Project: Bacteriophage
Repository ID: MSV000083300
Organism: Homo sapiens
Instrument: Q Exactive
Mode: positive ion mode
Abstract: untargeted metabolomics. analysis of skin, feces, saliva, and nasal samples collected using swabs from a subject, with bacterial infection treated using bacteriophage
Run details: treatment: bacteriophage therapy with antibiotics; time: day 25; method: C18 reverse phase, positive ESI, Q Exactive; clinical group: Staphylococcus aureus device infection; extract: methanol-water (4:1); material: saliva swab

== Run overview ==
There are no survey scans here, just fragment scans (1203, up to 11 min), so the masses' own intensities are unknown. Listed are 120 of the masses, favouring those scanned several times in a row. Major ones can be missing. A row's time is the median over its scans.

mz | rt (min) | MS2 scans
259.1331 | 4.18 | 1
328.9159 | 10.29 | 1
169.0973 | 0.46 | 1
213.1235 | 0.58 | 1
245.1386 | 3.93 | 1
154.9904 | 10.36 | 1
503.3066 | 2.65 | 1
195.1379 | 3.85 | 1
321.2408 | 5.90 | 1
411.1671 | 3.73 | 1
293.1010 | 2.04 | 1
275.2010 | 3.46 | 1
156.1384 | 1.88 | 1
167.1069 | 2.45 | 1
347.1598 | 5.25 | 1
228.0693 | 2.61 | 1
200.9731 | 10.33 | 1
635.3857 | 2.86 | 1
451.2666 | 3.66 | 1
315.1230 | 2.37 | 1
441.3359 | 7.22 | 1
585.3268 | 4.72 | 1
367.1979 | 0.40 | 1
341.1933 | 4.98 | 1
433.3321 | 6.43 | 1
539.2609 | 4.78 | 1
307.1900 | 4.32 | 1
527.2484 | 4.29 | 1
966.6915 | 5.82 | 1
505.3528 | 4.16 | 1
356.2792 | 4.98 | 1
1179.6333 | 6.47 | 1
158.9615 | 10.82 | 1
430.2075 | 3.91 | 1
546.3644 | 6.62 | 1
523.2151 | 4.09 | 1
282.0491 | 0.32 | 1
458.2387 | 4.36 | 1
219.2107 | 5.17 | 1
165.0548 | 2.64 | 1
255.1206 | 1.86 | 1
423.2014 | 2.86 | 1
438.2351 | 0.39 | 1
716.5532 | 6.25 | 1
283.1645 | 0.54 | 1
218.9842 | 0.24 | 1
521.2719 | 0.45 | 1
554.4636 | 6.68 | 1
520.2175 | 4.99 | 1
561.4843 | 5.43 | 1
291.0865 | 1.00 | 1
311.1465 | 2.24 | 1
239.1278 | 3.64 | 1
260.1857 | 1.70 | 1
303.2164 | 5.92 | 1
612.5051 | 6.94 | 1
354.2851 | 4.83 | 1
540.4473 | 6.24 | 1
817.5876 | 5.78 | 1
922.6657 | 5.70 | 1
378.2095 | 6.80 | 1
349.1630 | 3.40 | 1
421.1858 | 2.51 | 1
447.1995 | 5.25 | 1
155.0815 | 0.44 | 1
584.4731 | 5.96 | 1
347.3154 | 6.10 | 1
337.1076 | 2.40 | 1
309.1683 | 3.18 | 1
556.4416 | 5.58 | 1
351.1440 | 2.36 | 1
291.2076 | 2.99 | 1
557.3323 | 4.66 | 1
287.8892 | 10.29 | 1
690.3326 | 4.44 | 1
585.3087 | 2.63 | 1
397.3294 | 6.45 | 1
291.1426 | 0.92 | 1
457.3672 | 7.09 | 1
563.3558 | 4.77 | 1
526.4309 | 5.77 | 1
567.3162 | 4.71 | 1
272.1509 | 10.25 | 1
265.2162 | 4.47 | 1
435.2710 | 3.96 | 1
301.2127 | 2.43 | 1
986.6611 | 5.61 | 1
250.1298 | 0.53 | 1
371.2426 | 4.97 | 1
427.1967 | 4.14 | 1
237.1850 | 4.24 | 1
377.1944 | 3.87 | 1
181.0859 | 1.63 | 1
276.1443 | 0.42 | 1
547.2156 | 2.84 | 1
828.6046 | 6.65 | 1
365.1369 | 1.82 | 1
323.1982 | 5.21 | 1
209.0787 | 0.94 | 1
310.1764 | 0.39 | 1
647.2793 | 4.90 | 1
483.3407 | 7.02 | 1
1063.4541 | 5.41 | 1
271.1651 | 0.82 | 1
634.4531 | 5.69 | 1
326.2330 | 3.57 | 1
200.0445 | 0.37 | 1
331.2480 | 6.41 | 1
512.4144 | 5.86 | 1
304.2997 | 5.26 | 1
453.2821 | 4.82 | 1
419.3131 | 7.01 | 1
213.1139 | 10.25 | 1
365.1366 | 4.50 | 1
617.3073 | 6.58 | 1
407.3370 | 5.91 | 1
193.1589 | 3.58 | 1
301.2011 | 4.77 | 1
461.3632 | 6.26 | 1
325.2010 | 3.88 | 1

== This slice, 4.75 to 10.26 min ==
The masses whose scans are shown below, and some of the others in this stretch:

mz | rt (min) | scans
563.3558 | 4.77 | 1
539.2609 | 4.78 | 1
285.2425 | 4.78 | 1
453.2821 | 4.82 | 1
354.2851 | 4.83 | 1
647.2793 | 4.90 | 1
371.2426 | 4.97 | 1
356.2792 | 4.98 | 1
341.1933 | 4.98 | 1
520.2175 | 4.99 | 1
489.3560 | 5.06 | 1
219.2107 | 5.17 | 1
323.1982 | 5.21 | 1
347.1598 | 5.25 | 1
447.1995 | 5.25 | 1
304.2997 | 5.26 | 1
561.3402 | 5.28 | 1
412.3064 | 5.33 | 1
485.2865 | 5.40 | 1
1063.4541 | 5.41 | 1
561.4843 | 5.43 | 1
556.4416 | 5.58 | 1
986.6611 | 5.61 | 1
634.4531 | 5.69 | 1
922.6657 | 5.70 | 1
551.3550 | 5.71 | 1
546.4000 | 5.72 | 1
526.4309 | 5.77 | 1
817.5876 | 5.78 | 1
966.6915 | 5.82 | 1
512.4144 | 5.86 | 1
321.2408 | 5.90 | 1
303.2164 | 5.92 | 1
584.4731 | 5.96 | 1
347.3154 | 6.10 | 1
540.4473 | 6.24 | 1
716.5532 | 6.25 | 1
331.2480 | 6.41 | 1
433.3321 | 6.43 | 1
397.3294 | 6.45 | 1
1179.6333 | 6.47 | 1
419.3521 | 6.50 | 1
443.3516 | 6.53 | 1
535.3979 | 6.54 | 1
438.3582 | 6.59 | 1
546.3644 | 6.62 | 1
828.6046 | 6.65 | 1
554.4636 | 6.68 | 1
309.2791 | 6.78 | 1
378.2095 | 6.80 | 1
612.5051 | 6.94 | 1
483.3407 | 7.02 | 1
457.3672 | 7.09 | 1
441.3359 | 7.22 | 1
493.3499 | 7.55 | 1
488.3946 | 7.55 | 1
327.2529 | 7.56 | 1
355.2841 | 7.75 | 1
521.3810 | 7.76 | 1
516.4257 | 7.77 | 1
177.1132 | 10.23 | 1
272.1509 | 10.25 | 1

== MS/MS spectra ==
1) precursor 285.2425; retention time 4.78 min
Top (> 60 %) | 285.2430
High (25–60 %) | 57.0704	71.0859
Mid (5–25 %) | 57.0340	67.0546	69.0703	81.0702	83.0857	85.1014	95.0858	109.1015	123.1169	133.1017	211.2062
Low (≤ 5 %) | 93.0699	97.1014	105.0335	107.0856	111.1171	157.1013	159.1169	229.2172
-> Lipid MG 14:0 (C17H34O4, [M+H-H2O]+), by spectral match.
Fragment ions:
57.0340: C3H5O+
57.0704: C4H9+
67.0546: C5H7+
69.0703: C5H9+
71.0859: C5H11+
81.0702: C6H9+
83.0857: C6H11+
85.1014: C6H13+
93.0699: C7H9+
95.0858: C7H11+
97.1014: C7H13+
109.1015: C8H13+
111.1171: C8H15+
123.1169: C9H15+
211.2062: C14H27O+
229.2172: C14H29O2+
285.2430: C17H33O3+ precursor

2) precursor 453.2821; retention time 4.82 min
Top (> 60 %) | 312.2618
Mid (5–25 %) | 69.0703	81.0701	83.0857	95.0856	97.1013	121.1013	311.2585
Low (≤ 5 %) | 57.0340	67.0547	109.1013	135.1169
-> Best ion formula, uncertain: C21H43NO7P+. What was isolated is the M+1 isotope of that ion.

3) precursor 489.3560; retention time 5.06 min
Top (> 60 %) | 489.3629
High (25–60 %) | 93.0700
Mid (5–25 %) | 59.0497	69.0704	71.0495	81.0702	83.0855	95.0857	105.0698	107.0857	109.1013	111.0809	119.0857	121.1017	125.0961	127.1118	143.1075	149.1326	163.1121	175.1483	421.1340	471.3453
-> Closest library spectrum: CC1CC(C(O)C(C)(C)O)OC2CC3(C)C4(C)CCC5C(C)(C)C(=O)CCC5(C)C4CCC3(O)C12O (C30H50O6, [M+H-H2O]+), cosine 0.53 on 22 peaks; too weak to name it. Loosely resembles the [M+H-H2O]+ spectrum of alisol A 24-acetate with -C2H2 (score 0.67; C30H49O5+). Tentative formulas, best first: C30H49O5+ 0.78. Under C30H49O5+: fragments: 175.1483 C13H19+, 163.1121 C11H15O+, 149.1326 C11H17+, 143.1075 C8H15O2+, 127.1118 C8H15O+, 125.0961 C8H13O+, 121.1017 C9H13+, 119.0857 C9H11+, 111.0809 C7H11O+, 109.1013 C8H13+, 107.0857 C8H11+, 105.0698 C8H9+, 95.0857 C7H11+, 93.0700 C7H9+, 83.0855 C6H11+, 81.0702 C6H9+, 71.0495 C4H7O+, 69.0704 C5H9+, 59.0497 C3H7O+. Precursor loses H2O to 471.3453.

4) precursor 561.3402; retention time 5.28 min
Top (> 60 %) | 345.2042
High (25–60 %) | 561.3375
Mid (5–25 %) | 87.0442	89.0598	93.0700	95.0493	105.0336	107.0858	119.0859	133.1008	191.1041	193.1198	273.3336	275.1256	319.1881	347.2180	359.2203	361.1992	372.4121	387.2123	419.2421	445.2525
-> Likely formula C30H50O8 ([M+Na]+, ion C30H50NaO8+).
Fragment ions:
87.0442: C4H7O2+
93.0700: C7H9+
95.0493: C6H7O+
105.0336: C7H5O+
107.0858: C8H11+
119.0859: C9H11+
133.1008: C10H13+
191.1041: C10H16NaO2+
193.1198: C10H18NaO2+
275.1256: C14H20NaO4+
319.1881: C17H28NaO4+
345.2042: C19H30NaO4+
359.2203: C20H32NaO4+
361.1992: C19H30NaO5+
561.3375: C30H50NaO8+ precursor

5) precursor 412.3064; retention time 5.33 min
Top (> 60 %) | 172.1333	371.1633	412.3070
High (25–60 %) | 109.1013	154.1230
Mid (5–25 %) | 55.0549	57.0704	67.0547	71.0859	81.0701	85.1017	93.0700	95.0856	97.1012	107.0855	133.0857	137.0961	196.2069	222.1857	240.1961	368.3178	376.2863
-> Precursor loses 2 H2O to 376.2863, CO2 to 368.3178. Small ions: 172.1333 C9H18NO2+, 154.1230 C9H16NO+, 137.0961 C9H13O+, 133.0857 C6H13O3+, 109.1013 C8H13+, 107.0855 C8H11+, 97.1012 C7H13+, 95.0856 C7H11+, 93.0700 C7H9+, 85.1017 C6H13+, 81.0701 C6H9+, 71.0859 C5H11+, 67.0547 C5H7+, 57.0704 C4H9+, 55.0549 C4H7+.

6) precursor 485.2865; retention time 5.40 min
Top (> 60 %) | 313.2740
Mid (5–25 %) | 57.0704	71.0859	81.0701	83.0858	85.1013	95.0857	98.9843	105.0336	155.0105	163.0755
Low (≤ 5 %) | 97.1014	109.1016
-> Tentatively the lipid LPG 16:0 (C22H45O9P, [M+H]+).
Fragment ions:
57.0704: C4H9+
71.0859: C5H11+
81.0701: C6H9+
83.0858: C6H11+
85.1013: C6H13+
95.0857: C7H11+
97.1014: C7H13+
98.9843: H4O4P+
105.0336: C7H5O+
109.1016: C8H13+
155.0105: C3H8O5P+
163.0755: C10H11O2+
313.2740: C19H37O3+

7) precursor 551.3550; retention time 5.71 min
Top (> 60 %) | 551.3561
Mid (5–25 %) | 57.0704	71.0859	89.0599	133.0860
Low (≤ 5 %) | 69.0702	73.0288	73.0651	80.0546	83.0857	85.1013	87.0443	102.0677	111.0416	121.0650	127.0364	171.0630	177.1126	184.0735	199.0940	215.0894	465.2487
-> Tentatively CCCCCCC(C)(C)c1ccc(OCCOCCOCCOCCOCCOCCOCCO)cc1 or a related isomer (C29H52O8, [M+Na]+).
Chance of each structure for C29H52O8 [M+Na]+:
CCCCCCC(C)(C)c1ccc(OCCOCCOCCOCCOCCOCCOCCO)cc1, p=36%
CCCCCCCCCc1ccc(OCCOCCOCCOCCOCCOCCOCCO)cc1, p=5%
none of these, p=59%
Fragment ions:
57.0704: C4H9+
69.0702: C5H9+
71.0859: C5H11+
73.0288: C3H5O2+
73.0651: C4H9O+
83.0857: C6H11+
85.1013: C6H13+
87.0443: C4H7O2+
111.0416: C4H8NaO2+
121.0650: C8H9O+
127.0364: C4H8NaO3+
171.0630: C6H12NaO4+
199.0940: C8H16NaO4+
215.0894: C8H16NaO5+
551.3561: C29H52NaO8+ precursor

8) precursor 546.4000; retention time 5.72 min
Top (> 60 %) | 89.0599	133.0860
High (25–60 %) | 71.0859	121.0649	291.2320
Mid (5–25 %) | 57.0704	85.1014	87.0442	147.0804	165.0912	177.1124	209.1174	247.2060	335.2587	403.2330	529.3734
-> Elutes with scan 7, and together they fit one molecule, C29H52O8, as [M+Na]+ there and [M+NH4]+ here. Going by this scan only: Tentatively CCCCCCCCCc1ccc(OCCOCCOCCOCCOCCOCCOCCO)cc1 or a related isomer (C29H52O8, [M+NH4]+). Likely class: Benzene and substituted derivatives.
Chance of each structure for C29H52O8 [M+NH4]+:
CCCCCCCCCc1ccc(OCCOCCOCCOCCOCCOCCOCCO)cc1, p=22%
CCCCCCC(C)(C)c1ccc(OCCOCCOCCOCCOCCOCCOCCO)cc1, p=18%
none of these, p=60%
Fragment ions:
57.0704: C4H9+
71.0859: C5H11+
85.1014: C6H13+
87.0442: C4H7O2+
121.0649: C8H9O+
147.0804: C10H11O+
165.0912: C10H13O2+
209.1174: C12H17O3+
247.2060: C17H27O+
291.2320: C19H31O2+
403.2330: C20H35O8+
529.3734: C29H53O8+

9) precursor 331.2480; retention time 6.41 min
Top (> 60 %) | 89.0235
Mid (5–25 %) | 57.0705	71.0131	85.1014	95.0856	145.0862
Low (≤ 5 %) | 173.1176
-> Likely formula C18H34O5 ([M+H]+, ion C18H35O5+).
Fragment ions:
57.0705: C4H9+
71.0131: C3H3O2+
85.1014: C6H13+
89.0235: C3H5O3+
95.0856: C7H11+
145.0862: C7H13O3+
173.1176: C9H17O3+

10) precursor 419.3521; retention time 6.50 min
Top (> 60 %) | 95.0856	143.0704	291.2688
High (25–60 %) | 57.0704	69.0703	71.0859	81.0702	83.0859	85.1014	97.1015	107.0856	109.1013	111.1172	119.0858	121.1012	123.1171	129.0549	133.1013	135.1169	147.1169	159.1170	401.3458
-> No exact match. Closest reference: 7alpha-Hydroxycholesterol, CC(C)CCCC(C)C1CCC2C3C(O)C=C4CC(O)CCC4(C)C3CCC12C ([M+H-H2O]+ 385.3465), shifted by +34.0055 (+H2O2). Ion formula C27H47O3+. Treat the relationship as a lead only.
Fragment ions:
57.0704: C4H9+
69.0703: C5H9+
71.0859: C5H11+
81.0702: C6H9+
83.0859: C6H11+
95.0856: C7H11+
97.1015: C7H13+
107.0856: C8H11+
109.1013: C8H13+
111.1172: C8H15+
119.0858: C9H11+
121.1012: C9H13+
123.1171: C9H15+
133.1013: C10H13+
135.1169: C10H15+
147.1169: C11H15+
159.1170: C12H15+

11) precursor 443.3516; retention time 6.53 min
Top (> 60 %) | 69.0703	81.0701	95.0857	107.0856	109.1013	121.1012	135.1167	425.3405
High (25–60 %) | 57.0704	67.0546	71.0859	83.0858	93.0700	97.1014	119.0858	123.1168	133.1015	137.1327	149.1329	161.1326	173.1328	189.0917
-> Level 3: related to the [M+H-H2O]+ ion of 7alpha-Hydroxycholesterol, CC(C)CCCC(C)C1CCC2C3C(O)C=C4CC(O)CCC4(C)C3CCC12C, with +C2H2O2 (+58.0055 Da). That gives C29H47O3+. The scaffold is a hypothesis.
Fragment ions:
57.0704: C4H9+
67.0546: C5H7+
69.0703: C5H9+
71.0859: C5H11+
81.0701: C6H9+
83.0858: C6H11+
93.0700: C7H9+
95.0857: C7H11+
97.1014: C7H13+
107.0856: C8H11+
109.1013: C8H13+
119.0858: C9H11+
121.1012: C9H13+
123.1168: C9H15+
133.1015: C10H13+
135.1167: C10H15+
137.1327: C10H17+
149.1329: C11H17+
161.1326: C12H17+
173.1328: C13H17+
189.0917: C12H13O2+
425.3405: C29H45O2+

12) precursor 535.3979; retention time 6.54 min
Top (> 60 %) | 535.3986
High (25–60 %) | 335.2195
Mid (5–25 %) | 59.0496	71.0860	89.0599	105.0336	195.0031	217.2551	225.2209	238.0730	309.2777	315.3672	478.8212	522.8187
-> Small ions: 89.0599 C4H9O2+, 71.0860 C5H11+, 59.0496 C3H7O+. Possible markers: 89.0599 (polyethylene glycol unit).

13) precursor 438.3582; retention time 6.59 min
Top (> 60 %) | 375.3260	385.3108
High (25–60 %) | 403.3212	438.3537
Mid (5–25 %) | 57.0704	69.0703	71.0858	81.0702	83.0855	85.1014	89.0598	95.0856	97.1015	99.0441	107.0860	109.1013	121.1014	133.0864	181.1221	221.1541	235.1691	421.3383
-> Likely formula C26H44O4 ([M+NH4]+, ion C26H48NO4+).
Fragment ions:
57.0704: C4H9+
69.0703: C5H9+
71.0858: C5H11+
81.0702: C6H9+
83.0855: C6H11+
85.1014: C6H13+
95.0856: C7H11+
97.1015: C7H13+
99.0441: C5H7O2+
107.0860: C8H11+
109.1013: C8H13+
121.1014: C9H13+
181.1221: C11H17O2+
221.1541: C14H21O2+
235.1691: C15H23O2+
375.3260: C25H43O2+
385.3108: C26H41O2+
403.3212: C26H43O3+
438.3537: C26H48NO4+ precursor

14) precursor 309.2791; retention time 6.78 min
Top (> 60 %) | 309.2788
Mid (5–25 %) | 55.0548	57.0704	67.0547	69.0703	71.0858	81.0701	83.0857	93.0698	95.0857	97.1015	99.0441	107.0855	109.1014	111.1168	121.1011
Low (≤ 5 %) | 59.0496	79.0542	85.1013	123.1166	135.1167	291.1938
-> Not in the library, but it fragments like FA 22:1 offset by -30.0470 = -C2H6. So [M+H]+ of C20H36O2. The formula is firmer than the structure.
Fragment ions:
55.0548: C4H7+
57.0704: C4H9+
67.0547: C5H7+
69.0703: C5H9+
71.0858: C5H11+
79.0542: C6H7+
81.0701: C6H9+
83.0857: C6H11+
85.1013: C6H13+
93.0698: C7H9+
95.0857: C7H11+
97.1015: C7H13+
107.0855: C8H11+
109.1014: C8H13+
111.1168: C8H15+
121.1011: C9H13+
123.1166: C9H15+
135.1167: C10H15+
309.2788: C20H37O2+ precursor

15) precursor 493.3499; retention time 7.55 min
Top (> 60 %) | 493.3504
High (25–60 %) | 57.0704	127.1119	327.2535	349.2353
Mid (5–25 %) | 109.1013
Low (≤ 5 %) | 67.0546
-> Best ion formula, uncertain: C27H50NaO6+.
Fragment ions:
57.0704: C4H9+
67.0546: C5H7+
109.1013: C8H13+
127.1119: C8H15O+
327.2535: C19H35O4+
349.2353: C19H34NaO4+
493.3504: C27H50NaO6+ precursor

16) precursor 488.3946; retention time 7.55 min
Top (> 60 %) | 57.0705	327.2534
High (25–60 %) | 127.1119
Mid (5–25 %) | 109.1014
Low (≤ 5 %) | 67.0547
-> Ion formula C27H54NO6+; adduct and structure open. Likely class: Glycerolipids.
Fragment ions:
57.0705: C4H9+
67.0547: C5H7+
109.1014: C8H13+
127.1119: C8H15O+
327.2534: C19H35O4+

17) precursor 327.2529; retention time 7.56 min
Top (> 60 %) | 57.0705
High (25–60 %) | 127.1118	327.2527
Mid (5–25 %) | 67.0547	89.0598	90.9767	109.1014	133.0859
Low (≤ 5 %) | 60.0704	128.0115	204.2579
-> Ion formula C19H35O4+; adduct and structure open. Possibly formed in the source.
Fragment ions:
57.0705: C4H9+
67.0547: C5H7+
109.1014: C8H13+
127.1118: C8H15O+
327.2527: C19H35O4+ precursor

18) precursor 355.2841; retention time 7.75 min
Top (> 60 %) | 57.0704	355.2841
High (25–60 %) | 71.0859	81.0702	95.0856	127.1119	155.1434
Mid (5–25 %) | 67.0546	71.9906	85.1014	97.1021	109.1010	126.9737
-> Ion formula C21H39O4+; adduct and structure open. Possibly formed in the source.
Fragment ions:
57.0704: C4H9+
67.0546: C5H7+
71.0859: C5H11+
81.0702: C6H9+
85.1014: C6H13+
95.0856: C7H11+
97.1021: C7H13+
109.1010: C8H13+
127.1119: C8H15O+
155.1434: C10H19O+
355.2841: C21H39O4+ precursor

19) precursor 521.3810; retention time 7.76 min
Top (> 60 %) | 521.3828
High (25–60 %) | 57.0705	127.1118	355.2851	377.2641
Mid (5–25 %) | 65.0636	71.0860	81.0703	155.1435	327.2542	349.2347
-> Likely formula C29H54O6 ([M+Na]+, ion C29H54NaO6+).
Fragment ions:
57.0705: C4H9+
71.0860: C5H11+
81.0703: C6H9+
127.1118: C8H15O+
155.1435: C10H19O+
327.2542: C19H35O4+
349.2347: C19H34NaO4+
355.2851: C21H39O4+
521.3828: C29H54NaO6+ precursor

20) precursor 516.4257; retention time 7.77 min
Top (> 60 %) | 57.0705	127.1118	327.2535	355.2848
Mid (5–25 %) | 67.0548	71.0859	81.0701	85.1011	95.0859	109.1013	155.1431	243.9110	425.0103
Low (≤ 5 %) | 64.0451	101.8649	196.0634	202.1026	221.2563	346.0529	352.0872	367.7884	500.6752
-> Comes out with scan 19, and together they fit one molecule, C29H54O6, as [M+Na]+ there and [M+NH4]+ here. So this ion is probably C29H58NO6+.
Fragment ions:
57.0705: C4H9+
67.0548: C5H7+
71.0859: C5H11+
81.0701: C6H9+
85.1011: C6H13+
95.0859: C7H11+
109.1013: C8H13+
127.1118: C8H15O+
155.1431: C10H19O+
327.2535: C19H35O4+
355.2848: C21H39O4+

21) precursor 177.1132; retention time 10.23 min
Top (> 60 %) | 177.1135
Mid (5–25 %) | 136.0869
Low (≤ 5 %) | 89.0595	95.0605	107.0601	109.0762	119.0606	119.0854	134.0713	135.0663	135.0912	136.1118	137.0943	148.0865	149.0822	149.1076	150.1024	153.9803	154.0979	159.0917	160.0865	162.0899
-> Ion formula C9H13N4+; adduct and structure open.
Fragment ions:
95.0605: C5H7N2+
107.0601: C6H7N2+
109.0762: C6H9N2+
119.0606: C7H7N2+
134.0713: C7H8N3+
135.0663: C6H7N4+
135.0912: C8H11N2+
136.0869: C7H10N3+
137.0943: C7H11N3+•
148.0865: C8H10N3+
149.0822: C7H9N4+
150.1024: C8H12N3+
160.0865: C9H10N3+
177.1135: C9H13N4+ precursor

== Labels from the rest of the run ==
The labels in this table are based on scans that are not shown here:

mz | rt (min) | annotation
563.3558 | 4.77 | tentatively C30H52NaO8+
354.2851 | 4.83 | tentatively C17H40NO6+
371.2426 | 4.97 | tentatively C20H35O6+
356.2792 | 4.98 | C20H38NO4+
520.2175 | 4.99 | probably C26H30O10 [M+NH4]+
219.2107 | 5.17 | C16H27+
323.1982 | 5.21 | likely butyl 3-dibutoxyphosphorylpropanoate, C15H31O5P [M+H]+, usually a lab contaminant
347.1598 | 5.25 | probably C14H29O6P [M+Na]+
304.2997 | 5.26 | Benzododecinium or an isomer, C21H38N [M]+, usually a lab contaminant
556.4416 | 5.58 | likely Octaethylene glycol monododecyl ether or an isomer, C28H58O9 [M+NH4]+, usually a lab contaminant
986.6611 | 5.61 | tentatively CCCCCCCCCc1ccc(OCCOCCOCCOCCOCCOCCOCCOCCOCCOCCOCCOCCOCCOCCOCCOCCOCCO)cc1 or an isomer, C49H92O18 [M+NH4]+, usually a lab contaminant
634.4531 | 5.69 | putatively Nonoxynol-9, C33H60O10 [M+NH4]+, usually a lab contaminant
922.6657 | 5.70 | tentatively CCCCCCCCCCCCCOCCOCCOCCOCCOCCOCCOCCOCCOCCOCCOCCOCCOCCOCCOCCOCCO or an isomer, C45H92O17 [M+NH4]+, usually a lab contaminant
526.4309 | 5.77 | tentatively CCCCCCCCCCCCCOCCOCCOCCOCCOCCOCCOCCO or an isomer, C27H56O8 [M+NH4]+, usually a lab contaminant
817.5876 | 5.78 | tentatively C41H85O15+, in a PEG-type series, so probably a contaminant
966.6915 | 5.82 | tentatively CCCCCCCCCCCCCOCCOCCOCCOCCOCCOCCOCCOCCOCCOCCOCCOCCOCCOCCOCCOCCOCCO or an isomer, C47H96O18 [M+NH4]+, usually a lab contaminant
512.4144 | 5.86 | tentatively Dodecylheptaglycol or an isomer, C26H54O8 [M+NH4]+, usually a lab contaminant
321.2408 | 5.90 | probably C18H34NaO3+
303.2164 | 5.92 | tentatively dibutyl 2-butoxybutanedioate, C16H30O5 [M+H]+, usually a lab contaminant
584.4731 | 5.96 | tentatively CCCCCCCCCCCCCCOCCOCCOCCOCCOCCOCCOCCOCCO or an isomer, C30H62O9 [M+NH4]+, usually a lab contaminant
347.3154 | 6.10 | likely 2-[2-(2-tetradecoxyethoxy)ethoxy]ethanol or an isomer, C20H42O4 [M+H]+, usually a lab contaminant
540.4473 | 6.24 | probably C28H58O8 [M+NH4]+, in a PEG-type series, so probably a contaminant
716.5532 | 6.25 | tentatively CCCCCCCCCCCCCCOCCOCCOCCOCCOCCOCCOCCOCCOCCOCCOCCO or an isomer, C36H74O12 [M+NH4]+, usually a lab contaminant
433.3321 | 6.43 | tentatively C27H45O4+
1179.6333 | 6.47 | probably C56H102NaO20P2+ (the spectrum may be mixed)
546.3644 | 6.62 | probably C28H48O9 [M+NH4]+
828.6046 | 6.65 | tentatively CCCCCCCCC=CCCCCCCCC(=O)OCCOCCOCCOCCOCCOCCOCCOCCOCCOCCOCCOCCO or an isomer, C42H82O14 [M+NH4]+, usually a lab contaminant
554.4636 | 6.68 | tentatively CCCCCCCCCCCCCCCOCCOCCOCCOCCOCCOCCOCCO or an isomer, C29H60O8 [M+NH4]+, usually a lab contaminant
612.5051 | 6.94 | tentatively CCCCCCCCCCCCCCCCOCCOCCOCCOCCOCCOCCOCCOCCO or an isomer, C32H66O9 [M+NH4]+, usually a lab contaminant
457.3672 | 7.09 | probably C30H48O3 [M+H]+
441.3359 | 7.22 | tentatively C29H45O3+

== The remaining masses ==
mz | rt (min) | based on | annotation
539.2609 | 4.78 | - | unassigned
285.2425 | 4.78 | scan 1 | putatively MG 14:0, C17H34O4 [M+H-H2O]+
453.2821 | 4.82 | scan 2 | perhaps an isotope peak of C21H43NO7P+
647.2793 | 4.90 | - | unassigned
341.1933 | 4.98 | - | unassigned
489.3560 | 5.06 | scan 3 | unassigned
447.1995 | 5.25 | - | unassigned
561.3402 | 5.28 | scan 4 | probably C30H50O8 [M+Na]+
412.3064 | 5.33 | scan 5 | unassigned
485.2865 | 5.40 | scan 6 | tentatively LPG 16:0, C22H45O9P [M+H]+
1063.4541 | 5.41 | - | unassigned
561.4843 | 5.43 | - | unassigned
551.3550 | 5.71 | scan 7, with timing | tentatively CCCCCCC(C)(C)c1ccc(OCCOCCOCCOCCOCCOCCOCCO)cc1 or an isomer, C29H52O8 [M+Na]+, usually a lab contaminant, though it may just be [M+Na]+ of the molecule that gives 546.4000 (tentatively CCCCCCCCCc1ccc(OCCOCCOCCOCCOCCOCCOCCO)cc1 or an isomer), usually a lab contaminant
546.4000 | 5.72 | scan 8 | tentatively CCCCCCCCCc1ccc(OCCOCCOCCOCCOCCOCCOCCO)cc1 or an isomer, C29H52O8 [M+NH4]+, usually a lab contaminant
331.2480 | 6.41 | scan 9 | probably C18H34O5 [M+H]+
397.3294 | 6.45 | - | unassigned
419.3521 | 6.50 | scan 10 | C27H47O3+
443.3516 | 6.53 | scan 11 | C29H47O3+
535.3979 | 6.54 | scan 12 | unassigned
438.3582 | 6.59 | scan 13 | probably C26H44O4 [M+NH4]+
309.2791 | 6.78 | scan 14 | probably C20H36O2 [M+H]+
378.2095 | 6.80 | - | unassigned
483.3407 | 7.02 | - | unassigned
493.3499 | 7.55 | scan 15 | tentatively C27H50NaO6+
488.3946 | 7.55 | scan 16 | C27H54NO6+
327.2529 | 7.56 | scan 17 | C19H35O4+
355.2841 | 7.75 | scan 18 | C21H39O4+
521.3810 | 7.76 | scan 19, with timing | probably [M+Na]+ of the molecule that gives 516.4257 (C29H54O6)
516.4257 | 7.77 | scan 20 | probably C29H54O6 [M+NH4]+
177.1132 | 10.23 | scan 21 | C9H13N4+
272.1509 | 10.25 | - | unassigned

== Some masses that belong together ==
- At 7.77 min, 2 masses probably come from one molecule, C29H54O6: 516.4257 [M+NH4]+ and 521.3810 [M+Na]+.